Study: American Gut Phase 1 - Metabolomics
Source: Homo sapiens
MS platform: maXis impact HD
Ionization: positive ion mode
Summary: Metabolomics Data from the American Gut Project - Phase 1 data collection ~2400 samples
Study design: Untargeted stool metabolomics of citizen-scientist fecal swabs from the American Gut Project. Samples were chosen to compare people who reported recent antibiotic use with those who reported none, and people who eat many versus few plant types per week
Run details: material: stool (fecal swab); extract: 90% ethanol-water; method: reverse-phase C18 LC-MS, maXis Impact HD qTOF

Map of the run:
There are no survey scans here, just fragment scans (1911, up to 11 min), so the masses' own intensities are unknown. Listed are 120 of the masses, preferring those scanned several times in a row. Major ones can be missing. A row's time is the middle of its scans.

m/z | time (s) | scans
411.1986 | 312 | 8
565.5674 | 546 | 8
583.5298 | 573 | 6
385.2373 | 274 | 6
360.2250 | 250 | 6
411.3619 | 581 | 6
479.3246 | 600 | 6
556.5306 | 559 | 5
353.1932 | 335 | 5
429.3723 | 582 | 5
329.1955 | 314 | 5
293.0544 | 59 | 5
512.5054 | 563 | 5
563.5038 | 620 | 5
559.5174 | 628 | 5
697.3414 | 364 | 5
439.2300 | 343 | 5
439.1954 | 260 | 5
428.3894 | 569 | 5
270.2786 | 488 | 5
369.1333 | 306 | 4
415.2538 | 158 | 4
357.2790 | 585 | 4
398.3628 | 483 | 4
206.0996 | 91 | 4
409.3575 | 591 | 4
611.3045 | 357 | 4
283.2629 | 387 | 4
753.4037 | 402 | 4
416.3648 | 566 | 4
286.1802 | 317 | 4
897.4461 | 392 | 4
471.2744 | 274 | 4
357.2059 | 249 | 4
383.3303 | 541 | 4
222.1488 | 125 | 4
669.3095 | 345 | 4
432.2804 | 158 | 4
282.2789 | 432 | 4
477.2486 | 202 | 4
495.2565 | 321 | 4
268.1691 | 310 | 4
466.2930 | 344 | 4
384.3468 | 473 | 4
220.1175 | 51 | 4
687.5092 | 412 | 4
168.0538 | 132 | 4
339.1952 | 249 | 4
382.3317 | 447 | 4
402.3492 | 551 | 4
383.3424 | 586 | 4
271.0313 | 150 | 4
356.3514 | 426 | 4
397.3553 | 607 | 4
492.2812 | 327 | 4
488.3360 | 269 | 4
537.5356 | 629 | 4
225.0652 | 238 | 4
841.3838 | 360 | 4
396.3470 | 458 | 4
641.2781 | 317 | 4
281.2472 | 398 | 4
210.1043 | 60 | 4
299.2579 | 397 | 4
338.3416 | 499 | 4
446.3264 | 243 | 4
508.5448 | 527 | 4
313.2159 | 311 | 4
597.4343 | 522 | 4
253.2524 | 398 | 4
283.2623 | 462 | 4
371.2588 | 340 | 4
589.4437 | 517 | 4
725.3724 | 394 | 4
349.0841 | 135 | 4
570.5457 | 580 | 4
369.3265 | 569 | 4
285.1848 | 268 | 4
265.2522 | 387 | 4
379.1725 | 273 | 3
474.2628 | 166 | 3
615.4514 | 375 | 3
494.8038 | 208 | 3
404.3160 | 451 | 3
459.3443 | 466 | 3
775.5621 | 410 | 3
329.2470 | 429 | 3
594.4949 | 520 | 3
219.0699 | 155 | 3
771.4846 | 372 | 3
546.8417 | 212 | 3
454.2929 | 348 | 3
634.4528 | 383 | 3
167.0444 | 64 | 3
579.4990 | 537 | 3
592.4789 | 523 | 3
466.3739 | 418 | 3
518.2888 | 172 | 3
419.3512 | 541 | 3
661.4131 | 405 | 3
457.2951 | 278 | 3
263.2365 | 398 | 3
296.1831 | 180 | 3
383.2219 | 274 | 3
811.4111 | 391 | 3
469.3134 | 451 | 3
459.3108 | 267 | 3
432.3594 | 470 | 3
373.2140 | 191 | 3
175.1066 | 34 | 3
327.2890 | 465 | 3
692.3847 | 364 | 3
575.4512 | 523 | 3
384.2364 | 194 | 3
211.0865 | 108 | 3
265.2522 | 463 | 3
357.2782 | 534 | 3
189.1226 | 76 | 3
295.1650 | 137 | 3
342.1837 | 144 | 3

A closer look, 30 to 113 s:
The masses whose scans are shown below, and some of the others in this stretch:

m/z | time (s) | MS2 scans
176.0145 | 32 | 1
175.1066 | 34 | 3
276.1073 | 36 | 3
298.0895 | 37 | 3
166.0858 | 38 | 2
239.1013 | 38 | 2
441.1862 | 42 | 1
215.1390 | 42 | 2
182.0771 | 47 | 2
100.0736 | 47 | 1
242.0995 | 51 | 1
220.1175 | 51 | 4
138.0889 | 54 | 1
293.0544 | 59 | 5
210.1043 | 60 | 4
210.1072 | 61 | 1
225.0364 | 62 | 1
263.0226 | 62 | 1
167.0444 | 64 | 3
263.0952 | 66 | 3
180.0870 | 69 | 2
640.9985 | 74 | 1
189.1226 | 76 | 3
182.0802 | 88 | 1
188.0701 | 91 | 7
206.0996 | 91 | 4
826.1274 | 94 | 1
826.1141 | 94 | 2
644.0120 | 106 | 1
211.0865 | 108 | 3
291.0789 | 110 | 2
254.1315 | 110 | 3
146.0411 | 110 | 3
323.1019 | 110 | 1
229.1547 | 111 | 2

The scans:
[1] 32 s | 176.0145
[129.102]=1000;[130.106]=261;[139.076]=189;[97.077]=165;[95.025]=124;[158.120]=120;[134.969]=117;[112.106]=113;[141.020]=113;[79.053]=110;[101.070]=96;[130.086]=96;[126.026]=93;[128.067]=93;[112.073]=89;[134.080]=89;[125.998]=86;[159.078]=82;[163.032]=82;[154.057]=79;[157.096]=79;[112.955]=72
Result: Unknown.

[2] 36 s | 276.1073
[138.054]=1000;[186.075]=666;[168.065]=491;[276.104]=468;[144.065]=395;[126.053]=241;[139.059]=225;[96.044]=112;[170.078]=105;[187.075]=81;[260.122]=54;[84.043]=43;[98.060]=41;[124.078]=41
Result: Ion formula C11H18NO7+; adduct and structure open. Likely class: Organooxygen compounds.
Peak assignments: 84.043 = C4H6NO+ | 96.044 = C5H6NO+ | 98.060 = C5H8NO+ | 126.053 = C6H8NO2+ | 138.054 = C7H8NO2+ | 144.065 = C6H10NO3+ | 168.065 = C8H10NO3+ | 186.075 = C8H12NO4+ (loss of C3H6O3) | 276.104 = precursor

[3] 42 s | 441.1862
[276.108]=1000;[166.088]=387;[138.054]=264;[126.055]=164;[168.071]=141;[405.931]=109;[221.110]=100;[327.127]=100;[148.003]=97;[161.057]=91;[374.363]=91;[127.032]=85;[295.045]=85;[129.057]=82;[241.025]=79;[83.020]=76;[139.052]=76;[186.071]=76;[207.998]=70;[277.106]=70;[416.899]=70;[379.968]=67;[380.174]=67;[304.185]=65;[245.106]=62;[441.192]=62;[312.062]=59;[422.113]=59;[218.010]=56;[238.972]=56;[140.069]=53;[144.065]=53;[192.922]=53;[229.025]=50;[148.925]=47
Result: C20H29N2O9+; most likely C20H28N2O9 as [M+H]+. No structure assigned. This scan alone may not settle the call.
Peak assignments: 126.055 = C6H8NO2+ | 138.054 = C7H8NO2+ | 140.069 = C7H10NO2+ | 144.065 = C6H10NO3+ | 245.106 = C17H13N2+ | 276.108 = C14H16N2O4+• | 277.106 = C15H17O5+

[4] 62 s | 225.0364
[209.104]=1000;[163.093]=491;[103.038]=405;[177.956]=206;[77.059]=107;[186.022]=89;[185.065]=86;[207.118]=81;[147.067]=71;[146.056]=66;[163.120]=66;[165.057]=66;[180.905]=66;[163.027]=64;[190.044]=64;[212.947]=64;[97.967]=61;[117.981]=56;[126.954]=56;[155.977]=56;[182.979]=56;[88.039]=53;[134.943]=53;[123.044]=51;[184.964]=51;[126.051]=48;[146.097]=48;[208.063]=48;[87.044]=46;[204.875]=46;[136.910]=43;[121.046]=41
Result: Tentative composition C8H10NaO6+. This ion alone may not settle the call. Much of the strong signal is not assigned to this ion.

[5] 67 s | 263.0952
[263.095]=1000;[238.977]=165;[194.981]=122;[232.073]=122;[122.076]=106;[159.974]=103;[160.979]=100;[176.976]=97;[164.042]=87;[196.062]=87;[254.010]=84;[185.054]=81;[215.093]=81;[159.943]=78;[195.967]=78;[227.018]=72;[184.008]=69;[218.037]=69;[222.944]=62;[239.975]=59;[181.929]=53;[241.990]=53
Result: Ion formula C12H15N4OS+; adduct and structure open. This scan alone may not settle the call.

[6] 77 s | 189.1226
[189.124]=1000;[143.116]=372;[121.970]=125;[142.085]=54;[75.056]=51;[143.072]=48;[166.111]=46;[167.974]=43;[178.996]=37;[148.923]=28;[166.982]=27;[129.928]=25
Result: Precursor loses CH2O2 to 143.116. Low-mass fragments fit 142.085 C7H12NO2+.

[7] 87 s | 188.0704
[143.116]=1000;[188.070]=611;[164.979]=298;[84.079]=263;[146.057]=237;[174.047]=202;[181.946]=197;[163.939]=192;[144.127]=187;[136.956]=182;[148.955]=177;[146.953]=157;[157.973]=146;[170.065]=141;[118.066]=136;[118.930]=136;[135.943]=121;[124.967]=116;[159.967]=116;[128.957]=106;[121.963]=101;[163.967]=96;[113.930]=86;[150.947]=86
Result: Ion formula C11H10NO2+; adduct and structure open. This scan alone may not settle the call. Much of the strong signal is not assigned to this ion.

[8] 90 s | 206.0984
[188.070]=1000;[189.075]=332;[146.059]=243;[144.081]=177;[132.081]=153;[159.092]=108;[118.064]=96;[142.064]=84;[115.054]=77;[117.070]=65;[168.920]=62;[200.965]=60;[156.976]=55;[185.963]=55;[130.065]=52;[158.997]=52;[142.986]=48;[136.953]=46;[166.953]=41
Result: Low-mass fragments fit 132.081 C9H10N+, 130.065 C9H8N+, 118.064 C8H8N+, 117.070 C9H9+, 115.054 C9H7+.

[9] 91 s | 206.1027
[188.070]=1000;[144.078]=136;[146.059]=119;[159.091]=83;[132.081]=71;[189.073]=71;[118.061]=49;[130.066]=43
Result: Low-mass fragments fit 159.091 C10H11N2+.

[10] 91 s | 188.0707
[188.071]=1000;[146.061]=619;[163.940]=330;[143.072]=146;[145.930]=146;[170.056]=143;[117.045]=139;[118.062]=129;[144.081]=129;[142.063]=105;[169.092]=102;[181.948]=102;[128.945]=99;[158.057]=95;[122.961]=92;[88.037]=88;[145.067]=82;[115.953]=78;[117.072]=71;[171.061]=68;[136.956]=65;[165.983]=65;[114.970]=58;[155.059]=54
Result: Ion formula C11H10NO2+; adduct and structure open.

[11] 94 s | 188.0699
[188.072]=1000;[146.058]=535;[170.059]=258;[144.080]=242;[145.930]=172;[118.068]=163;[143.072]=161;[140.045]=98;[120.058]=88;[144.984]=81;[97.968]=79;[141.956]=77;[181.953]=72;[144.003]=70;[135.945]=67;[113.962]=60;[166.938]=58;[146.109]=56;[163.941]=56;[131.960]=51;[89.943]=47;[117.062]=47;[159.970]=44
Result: Precursor loses H2O to 170.059, C2H2O to 146.058, CO2 to 144.080. Low-mass fragments fit 144.080 C10H10N+.

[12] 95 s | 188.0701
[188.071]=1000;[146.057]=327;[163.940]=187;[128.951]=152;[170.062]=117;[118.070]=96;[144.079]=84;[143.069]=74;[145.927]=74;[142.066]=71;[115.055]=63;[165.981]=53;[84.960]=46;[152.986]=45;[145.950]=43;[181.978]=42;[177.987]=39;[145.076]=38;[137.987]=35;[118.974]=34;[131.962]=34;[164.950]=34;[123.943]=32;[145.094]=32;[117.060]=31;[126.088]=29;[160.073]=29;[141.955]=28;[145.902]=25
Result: Ion formula C11H10NO2+; adduct and structure open.

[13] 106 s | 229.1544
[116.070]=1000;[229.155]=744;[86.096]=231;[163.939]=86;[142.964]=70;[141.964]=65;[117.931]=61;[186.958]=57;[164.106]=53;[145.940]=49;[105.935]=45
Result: Formula candidates: C11H21N2O3+, score 0.27. Low-mass fragments fit 116.070 C5H10NO2+, 86.096 C5H12N+. Commonly read as 86.096 (leucine or isoleucine immonium), though other structures fit.

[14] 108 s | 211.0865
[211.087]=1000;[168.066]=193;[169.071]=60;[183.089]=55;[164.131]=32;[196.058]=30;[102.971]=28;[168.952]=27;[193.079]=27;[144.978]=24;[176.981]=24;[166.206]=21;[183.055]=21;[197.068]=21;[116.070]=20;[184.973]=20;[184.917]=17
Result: C13H11N2O+; most likely C13H10N2O as [M+H]+. No structure assigned.

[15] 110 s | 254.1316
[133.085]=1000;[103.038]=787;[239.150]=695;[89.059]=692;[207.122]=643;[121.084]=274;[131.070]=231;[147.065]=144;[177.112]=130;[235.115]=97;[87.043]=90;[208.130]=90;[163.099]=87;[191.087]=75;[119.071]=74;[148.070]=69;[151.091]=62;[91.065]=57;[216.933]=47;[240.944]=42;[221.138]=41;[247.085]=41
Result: Probably not a sample metabolite as such: magnesium adduct ion, MgC8H21N3O3Na+.

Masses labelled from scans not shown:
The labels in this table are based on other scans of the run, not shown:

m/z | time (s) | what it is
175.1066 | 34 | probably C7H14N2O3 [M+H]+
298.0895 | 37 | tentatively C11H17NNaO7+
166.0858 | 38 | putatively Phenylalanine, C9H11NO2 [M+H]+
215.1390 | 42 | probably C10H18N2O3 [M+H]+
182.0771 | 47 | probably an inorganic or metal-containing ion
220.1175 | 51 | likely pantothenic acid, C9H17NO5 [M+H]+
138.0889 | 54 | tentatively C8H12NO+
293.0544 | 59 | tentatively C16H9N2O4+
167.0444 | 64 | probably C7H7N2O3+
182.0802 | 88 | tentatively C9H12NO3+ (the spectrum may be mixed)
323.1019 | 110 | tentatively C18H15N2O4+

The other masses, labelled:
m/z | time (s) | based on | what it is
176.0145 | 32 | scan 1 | unknown
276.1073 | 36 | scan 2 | C11H18NO7+
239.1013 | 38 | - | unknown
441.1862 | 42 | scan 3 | probably C20H28N2O9 [M+H]+
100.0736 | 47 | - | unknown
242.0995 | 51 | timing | probably [M+Na]+ of the molecule that gives 220.1175 (likely pantothenic acid)
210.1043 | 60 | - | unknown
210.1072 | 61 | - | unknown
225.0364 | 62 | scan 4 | tentatively C8H10NaO6+ (the spectrum may be mixed)
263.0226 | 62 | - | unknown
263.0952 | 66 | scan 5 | probably C12H15N4OS+
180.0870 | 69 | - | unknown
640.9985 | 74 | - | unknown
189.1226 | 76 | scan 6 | unknown
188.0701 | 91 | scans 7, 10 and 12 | probably C11H10NO2+ (the spectrum may be mixed)
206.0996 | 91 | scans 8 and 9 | unknown
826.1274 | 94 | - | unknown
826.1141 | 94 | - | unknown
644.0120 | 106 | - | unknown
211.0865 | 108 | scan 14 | probably C13H10N2O [M+H]+
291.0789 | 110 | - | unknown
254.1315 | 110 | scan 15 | probably a magnesium adduct ion
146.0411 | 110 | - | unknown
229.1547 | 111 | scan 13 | unknown

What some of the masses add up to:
- At 51 s, 2 masses probably come from one molecule, likely pantothenic acid (C9H17NO5): 220.1175 [M+H]+ and 242.0995 [M+Na]+.